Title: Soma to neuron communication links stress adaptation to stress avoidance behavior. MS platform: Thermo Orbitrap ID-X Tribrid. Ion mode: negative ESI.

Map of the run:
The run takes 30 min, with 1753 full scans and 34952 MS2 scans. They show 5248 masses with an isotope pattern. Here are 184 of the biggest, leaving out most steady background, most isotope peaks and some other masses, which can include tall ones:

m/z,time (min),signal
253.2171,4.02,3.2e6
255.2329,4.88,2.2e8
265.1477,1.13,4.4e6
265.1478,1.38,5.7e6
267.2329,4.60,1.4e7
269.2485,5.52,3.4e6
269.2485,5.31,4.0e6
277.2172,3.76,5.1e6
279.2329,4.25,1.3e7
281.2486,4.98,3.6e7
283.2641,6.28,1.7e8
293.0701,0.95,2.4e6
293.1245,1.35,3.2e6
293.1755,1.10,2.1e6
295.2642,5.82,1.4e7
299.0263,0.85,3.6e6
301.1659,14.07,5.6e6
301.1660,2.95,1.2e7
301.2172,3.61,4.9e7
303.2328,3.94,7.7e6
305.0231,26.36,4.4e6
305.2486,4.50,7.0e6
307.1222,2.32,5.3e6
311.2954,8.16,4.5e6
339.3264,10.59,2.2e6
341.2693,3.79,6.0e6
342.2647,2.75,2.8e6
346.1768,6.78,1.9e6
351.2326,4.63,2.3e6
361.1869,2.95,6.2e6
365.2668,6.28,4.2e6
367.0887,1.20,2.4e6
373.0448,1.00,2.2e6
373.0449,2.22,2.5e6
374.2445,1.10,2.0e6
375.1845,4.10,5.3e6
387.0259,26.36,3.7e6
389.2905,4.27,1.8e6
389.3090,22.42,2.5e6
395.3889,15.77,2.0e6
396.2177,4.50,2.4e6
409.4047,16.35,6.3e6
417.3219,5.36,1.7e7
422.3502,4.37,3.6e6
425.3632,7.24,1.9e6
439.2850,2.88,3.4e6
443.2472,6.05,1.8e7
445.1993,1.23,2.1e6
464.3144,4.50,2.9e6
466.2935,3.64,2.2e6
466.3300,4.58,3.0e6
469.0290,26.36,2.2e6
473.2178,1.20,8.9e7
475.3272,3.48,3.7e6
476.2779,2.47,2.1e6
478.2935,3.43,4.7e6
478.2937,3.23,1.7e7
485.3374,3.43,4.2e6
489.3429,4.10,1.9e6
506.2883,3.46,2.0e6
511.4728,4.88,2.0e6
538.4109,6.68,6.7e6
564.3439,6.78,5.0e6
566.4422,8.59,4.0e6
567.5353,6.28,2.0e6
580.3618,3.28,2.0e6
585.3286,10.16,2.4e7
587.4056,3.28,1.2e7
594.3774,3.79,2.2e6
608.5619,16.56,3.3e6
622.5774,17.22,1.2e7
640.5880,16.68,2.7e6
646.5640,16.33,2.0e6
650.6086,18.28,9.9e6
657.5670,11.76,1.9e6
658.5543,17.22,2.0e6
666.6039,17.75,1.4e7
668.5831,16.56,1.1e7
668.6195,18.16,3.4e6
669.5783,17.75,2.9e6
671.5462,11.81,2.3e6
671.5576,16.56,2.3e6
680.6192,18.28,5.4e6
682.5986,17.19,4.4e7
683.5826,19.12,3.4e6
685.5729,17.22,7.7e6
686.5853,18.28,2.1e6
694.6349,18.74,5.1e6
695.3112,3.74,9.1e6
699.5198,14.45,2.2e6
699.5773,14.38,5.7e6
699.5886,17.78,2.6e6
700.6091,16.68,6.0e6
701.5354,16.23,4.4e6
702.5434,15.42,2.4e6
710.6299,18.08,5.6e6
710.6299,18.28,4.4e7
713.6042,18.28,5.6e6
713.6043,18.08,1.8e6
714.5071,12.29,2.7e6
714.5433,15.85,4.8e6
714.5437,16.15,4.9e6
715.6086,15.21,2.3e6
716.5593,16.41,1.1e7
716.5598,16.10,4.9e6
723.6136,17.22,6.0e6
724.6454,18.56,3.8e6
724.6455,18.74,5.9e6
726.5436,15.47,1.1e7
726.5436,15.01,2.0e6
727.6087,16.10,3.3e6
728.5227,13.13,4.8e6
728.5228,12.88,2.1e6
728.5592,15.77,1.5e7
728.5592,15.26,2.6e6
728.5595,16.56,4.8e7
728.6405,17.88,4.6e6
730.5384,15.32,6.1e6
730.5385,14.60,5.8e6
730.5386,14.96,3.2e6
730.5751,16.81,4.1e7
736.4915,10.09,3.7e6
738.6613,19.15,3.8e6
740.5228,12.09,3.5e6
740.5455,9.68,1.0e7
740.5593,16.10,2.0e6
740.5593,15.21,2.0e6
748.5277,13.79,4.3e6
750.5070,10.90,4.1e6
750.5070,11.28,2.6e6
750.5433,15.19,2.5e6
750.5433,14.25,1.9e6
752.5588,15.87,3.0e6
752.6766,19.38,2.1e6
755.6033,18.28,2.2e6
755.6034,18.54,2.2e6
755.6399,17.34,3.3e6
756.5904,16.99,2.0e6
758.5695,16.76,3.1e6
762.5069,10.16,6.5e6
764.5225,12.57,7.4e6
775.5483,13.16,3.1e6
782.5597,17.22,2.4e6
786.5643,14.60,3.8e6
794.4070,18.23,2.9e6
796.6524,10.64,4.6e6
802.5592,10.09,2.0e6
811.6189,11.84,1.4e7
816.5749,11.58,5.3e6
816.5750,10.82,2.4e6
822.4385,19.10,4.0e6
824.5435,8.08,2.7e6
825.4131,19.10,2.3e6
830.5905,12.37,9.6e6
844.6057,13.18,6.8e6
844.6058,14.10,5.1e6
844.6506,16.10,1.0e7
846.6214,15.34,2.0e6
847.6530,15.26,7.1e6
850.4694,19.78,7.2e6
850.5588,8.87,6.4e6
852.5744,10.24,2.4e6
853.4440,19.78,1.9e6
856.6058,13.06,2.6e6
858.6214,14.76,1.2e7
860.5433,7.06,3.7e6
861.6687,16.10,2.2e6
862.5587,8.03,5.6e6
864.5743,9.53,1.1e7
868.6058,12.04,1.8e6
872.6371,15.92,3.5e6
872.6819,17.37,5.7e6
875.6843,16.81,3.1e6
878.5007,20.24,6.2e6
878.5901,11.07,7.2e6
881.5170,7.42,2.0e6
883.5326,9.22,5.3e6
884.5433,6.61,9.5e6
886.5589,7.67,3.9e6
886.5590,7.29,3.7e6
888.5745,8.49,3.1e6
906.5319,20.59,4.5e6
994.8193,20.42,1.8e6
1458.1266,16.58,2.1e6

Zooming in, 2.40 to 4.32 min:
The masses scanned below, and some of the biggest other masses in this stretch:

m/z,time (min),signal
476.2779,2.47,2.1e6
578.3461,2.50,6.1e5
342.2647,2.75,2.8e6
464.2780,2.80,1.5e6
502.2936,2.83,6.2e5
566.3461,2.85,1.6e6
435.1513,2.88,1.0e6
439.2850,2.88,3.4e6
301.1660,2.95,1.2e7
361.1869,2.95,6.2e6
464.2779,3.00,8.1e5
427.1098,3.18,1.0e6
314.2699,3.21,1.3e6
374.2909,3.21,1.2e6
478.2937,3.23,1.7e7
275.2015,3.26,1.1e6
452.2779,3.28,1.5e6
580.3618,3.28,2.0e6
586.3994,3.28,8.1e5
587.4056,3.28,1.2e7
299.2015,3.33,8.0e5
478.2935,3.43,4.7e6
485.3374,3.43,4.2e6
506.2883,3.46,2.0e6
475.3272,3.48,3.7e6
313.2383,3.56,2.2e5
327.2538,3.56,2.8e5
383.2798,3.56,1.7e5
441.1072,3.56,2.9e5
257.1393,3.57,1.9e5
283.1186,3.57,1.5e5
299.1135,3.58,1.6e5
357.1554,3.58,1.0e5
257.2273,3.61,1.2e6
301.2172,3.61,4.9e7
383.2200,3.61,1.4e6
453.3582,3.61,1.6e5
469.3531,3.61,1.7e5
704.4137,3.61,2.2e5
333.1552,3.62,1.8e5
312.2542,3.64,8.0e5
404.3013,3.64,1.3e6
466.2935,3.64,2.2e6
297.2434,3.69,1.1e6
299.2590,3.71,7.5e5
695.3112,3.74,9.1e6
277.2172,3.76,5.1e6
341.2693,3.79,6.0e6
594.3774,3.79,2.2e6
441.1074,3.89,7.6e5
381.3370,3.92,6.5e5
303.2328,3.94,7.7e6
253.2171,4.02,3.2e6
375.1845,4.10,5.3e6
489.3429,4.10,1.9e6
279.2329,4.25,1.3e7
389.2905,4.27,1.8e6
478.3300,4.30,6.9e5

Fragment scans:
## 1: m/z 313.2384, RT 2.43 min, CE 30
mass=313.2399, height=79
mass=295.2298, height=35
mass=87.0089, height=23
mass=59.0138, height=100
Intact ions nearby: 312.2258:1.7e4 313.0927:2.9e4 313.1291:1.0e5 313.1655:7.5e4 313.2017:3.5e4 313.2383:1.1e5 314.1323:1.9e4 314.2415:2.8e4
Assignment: Ion formula probably C18H33O4-. The spectrum may be mixed.
Peak assignments:
  59.0138 C2H3O2-
  87.0089 C3H3O3-
  313.2399 precursor

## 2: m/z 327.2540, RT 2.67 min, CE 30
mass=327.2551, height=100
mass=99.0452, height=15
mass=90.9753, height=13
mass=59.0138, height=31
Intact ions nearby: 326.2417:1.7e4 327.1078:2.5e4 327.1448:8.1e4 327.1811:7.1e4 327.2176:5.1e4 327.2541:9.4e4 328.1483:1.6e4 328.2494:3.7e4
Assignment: Ion formula probably C19H35O4-. The spectrum may be mixed.
Peak assignments:
  59.0138 C2H3O2-
  99.0452 C5H7O2-
  327.2551 precursor

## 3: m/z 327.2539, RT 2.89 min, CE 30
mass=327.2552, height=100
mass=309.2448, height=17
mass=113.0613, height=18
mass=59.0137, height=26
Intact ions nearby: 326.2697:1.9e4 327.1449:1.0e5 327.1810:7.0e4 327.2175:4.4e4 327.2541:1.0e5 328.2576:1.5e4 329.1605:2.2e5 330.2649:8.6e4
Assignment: Composition C19H35O4-; not identified further.
Peak assignments:
  59.0137 C2H3O2-
  113.0613 C6H9O2-
  327.2552 precursor

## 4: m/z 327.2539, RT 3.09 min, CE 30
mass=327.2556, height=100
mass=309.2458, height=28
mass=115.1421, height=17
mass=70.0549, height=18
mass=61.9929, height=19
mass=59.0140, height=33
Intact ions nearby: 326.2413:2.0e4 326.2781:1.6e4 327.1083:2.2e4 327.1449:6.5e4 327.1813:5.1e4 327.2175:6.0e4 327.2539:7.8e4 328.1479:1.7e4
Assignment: Composition C19H35O4-; not identified further. The spectrum may be mixed.

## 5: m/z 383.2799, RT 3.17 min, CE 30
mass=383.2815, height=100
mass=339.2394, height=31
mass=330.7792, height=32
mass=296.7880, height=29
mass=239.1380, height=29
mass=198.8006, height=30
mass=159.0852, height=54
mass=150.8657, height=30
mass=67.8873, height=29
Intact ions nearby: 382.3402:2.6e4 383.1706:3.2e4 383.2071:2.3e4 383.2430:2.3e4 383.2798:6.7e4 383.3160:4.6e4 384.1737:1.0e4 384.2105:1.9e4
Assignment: Ion formula probably C22H39O5-. A better scan would help confirm this. Much of the strong signal is not assigned to this ion. The spectrum may be mixed.

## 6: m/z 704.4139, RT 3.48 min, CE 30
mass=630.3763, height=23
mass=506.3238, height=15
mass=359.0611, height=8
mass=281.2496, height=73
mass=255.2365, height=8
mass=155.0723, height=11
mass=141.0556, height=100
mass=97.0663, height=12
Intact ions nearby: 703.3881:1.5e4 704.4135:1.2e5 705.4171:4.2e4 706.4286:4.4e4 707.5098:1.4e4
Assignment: Ion formula probably C35H63NO11P-.
Peak assignments:
  97.0663 C6H9O-
  141.0556 C7H9O3-
  155.0723 C8H11O3-
  506.3238 C25H49NO7P-
  630.3763 C32H57NO9P-

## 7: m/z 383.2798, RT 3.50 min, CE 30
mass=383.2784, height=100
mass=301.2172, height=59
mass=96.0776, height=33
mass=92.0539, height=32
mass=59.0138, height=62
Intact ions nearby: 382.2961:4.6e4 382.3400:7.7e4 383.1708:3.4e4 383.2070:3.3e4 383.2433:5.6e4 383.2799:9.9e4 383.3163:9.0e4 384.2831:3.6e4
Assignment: Ion formula probably C22H39O5-. The spectrum may be mixed.
Peak assignments:
  59.0138 C2H3O2-
  301.2172 C20H29O2-
  383.2784 precursor

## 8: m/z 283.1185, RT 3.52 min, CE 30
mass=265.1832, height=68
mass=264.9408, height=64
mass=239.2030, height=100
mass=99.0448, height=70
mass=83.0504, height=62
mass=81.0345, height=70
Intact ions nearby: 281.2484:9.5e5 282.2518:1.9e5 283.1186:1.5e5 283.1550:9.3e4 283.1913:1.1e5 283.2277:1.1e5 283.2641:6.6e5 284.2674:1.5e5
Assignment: Composition C14H19O6-; not identified further. A better scan would help confirm this. The spectrum may be mixed.

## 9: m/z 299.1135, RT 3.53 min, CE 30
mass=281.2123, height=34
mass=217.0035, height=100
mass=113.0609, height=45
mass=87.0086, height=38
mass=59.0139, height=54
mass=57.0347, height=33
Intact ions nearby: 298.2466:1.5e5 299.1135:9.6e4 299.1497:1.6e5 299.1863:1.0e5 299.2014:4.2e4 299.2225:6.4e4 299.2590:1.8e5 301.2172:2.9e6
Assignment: Composition C14H19O7-; not identified further. A better scan would help confirm this. The spectrum may be mixed.
Peak assignments:
  57.0347 C3H5O-
  59.0139 C2H3O2-
  87.0086 C3H3O3-
  113.0609 C6H9O2-

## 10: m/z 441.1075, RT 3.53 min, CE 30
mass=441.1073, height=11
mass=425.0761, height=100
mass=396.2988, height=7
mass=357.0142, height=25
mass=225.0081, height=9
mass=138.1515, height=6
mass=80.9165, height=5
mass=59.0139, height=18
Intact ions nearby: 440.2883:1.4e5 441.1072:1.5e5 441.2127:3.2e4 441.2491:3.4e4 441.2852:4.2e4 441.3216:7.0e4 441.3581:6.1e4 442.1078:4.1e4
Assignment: Ion formula probably C20H18ClN6O4-. A better scan would help confirm this. The spectrum may be mixed.
Structure candidates for C20H18N6O4 [M+Cl]-, most likely first:
  CC(=O)OCCN(CCC#N)c1ccc(N=Nc2ccc([N+](=O)[O-])cc2C#N)cc1 0.29
  none of these 0.71
Peak assignments:
  59.0139 C2H3O2-
  225.0081 C9H6ClN2O3-
  425.0761 C19H14ClN6O4-
  441.1073 precursor

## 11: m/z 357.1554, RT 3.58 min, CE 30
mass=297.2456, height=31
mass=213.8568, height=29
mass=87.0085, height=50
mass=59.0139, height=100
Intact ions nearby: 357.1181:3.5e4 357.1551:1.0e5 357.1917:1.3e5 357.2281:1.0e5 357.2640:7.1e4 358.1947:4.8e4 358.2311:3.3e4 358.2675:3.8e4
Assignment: Ion formula probably C17H25O8-. A better scan would help confirm this. The spectrum may be mixed.
Peak assignments:
  59.0139 C2H3O2-
  87.0085 C3H3O3-

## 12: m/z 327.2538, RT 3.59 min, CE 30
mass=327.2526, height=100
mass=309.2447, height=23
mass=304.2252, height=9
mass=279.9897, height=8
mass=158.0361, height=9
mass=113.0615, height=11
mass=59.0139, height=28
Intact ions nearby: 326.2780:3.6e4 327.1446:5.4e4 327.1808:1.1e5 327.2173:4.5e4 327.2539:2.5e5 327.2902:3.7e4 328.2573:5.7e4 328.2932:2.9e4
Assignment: Composition C19H35O4-; not identified further.

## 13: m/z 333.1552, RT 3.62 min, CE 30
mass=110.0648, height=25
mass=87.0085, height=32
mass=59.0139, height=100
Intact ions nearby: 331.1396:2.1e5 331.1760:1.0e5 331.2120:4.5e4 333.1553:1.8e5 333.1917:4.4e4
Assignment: Ion formula probably C15H25O8-.
Peak assignments:
  59.0139 C2H3O2-
  87.0085 C3H3O3-

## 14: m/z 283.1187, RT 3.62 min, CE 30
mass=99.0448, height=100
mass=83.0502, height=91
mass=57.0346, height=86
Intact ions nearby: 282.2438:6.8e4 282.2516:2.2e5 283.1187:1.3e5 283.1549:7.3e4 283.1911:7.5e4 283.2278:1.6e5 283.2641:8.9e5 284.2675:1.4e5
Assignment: Composition C14H19O6-; not identified further. A better scan would help confirm this. The spectrum may be mixed.
Peak assignments:
  57.0346 C3H5O-
  83.0502 C5H7O-
  99.0448 C5H7O2-

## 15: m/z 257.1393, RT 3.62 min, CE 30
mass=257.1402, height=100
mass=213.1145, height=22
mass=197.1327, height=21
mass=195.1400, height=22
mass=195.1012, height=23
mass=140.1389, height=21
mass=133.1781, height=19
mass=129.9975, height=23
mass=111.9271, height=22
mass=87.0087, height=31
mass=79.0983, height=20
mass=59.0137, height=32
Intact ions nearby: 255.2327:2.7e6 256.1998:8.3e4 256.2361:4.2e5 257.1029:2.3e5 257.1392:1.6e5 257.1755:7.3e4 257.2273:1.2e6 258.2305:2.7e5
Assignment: Ion formula probably C13H21O5-. A better scan would help confirm this. The spectrum may be mixed.

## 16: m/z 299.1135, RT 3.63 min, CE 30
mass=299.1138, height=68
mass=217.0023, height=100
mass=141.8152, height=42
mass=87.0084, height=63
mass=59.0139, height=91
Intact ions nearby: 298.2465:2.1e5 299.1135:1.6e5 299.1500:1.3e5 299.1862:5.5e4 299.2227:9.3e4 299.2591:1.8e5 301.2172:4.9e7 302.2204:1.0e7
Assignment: Composition C14H19O7-; not identified further. A better scan would help confirm this. The spectrum may be mixed.
Peak assignments:
  59.0139 C2H3O2-
  87.0084 C3H3O3-
  299.1138 precursor

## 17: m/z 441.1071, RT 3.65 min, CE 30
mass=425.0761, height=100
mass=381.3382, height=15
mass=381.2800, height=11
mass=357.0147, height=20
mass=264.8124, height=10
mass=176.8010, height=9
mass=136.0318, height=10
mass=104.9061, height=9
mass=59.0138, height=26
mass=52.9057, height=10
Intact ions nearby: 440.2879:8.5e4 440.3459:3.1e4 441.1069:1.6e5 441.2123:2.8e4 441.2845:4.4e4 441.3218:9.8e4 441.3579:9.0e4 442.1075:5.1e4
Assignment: Ion formula probably C20H18ClN6O4-. A better scan would help confirm this. The spectrum may be mixed.
Structure candidates for C20H18N6O4 [M+Cl]-, most likely first:
  CC(=O)OCCN(CCC#N)c1ccc(N=Nc2ccc([N+](=O)[O-])cc2C#N)cc1 0.29
  none of these 0.71
Peak assignments:
  59.0138 C2H3O2-
  425.0761 C19H14ClN6O4-

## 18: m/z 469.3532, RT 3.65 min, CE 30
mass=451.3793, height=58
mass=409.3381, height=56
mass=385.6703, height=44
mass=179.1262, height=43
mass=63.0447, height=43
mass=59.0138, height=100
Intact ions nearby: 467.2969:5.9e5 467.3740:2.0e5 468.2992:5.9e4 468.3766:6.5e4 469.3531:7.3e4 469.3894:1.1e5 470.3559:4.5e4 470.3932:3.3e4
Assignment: Ion formula probably C27H49O6-. A better scan would help confirm this. The spectrum may be mixed.

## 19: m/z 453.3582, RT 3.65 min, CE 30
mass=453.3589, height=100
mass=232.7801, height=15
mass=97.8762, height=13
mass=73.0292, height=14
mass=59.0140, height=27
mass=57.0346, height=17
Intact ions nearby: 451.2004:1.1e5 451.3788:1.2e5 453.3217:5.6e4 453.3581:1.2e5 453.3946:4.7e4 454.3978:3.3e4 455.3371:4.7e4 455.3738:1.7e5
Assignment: Ion formula probably C27H49O5-. A better scan would help confirm this.
Peak assignments:
  57.0346 C3H5O-
  59.0140 C2H3O2-
  73.0292 C3H5O2-
  453.3589 precursor

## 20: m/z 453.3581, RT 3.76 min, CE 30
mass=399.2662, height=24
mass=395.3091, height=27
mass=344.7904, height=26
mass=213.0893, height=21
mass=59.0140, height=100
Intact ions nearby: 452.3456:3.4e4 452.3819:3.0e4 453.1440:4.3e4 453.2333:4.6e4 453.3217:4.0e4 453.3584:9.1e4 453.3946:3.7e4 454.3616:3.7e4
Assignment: Ion formula probably C27H49O5-. A better scan would help confirm this. The spectrum may be mixed.
Peak assignments:
  59.0140 C2H3O2-

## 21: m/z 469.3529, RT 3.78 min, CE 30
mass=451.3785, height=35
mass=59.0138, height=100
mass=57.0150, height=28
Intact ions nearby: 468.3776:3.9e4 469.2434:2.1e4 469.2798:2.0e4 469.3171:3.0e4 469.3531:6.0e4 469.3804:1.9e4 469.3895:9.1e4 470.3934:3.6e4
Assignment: Ion formula probably C27H49O6-. The spectrum may be mixed.
Peak assignments:
  59.0138 C2H3O2-

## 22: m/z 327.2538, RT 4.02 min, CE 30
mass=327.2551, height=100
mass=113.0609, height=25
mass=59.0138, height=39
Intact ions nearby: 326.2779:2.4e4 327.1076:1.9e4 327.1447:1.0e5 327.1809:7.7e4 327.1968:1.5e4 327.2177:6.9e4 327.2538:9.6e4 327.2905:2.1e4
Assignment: Composition C19H35O4-; not identified further.
Peak assignments:
  59.0138 C2H3O2-
  113.0609 C6H9O2-
  327.2551 precursor

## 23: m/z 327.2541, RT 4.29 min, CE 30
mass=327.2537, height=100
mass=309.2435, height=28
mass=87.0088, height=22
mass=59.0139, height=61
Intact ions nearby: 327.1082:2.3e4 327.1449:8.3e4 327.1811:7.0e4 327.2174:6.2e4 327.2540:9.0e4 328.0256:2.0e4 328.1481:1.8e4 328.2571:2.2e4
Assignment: Composition C19H35O4-; not identified further.
Peak assignments:
  59.0139 C2H3O2-
  87.0088 C3H3O3-
  309.2435 C19H33O3-
  327.2537 precursor

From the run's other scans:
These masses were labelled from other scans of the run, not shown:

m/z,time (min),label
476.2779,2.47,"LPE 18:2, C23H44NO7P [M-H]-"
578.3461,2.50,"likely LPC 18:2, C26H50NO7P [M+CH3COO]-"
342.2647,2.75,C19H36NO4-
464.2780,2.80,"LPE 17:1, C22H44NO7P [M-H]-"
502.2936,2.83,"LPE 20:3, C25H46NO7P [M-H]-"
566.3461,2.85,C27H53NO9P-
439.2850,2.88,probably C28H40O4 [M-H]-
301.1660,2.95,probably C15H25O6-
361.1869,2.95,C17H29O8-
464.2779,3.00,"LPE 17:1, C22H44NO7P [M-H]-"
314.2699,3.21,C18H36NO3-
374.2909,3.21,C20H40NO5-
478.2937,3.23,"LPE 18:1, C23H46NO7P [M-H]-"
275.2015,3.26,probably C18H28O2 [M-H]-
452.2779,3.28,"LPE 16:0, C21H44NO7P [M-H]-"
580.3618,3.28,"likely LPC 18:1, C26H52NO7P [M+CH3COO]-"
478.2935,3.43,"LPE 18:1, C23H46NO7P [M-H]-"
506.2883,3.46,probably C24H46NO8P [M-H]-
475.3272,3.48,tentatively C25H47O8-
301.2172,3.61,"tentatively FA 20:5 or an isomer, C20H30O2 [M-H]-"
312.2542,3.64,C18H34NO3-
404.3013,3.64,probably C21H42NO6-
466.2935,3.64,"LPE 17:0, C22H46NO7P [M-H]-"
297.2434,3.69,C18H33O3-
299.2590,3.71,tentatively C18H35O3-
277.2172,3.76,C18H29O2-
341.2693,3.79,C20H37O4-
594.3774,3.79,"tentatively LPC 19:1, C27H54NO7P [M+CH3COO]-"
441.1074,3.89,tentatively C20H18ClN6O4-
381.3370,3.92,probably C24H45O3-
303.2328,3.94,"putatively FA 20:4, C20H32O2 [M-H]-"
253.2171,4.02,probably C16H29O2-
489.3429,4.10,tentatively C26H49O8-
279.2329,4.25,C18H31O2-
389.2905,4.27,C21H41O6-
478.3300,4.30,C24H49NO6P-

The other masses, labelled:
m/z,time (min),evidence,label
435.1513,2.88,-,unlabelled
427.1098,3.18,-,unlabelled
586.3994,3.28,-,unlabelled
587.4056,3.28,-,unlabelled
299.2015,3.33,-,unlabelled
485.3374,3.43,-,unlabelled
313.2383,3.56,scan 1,tentatively C18H33O4- (the spectrum may be mixed)
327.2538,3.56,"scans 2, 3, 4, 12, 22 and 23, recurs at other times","tentatively C19H35O4- (the spectrum may be mixed) (perhaps background, or a peak's tail)"
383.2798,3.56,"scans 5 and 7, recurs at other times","tentatively C22H39O5- (the spectrum may be mixed) (perhaps background, or a peak's tail)"
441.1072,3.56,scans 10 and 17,tentatively C20H18ClN6O4- (the spectrum may be mixed)
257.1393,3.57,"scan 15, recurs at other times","tentatively C13H21O5- (the spectrum may be mixed) (perhaps background, or a peak's tail)"
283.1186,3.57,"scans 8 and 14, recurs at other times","probably C14H19O6- (the spectrum may be mixed) (perhaps background, or a peak's tail)"
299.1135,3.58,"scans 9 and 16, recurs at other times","probably C14H19O7- (the spectrum may be mixed) (perhaps background, or a peak's tail)"
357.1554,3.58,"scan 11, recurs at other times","tentatively C17H25O8- (the spectrum may be mixed) (perhaps background, or a peak's tail)"
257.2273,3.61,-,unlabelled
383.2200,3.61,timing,probably [M-H+CH3COONa]- of the molecule that gives 301.2172 (tentatively FA 20:5 or an isomer)
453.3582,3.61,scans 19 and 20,tentatively C27H49O5-
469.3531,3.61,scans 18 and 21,tentatively C27H49O6- (the spectrum may be mixed)
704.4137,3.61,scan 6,tentatively C35H63NO11P-
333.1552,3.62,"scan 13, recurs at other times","tentatively C15H25O8- (perhaps background, or a peak's tail)"
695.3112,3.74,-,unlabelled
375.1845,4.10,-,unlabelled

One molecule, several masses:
- At 3.61 min, 2 masses probably come from one molecule, tentatively FA 20:5 or an isomer (C20H30O2): 301.2172 [M-H]- and 383.2200 [M-H+CH3COONa]-.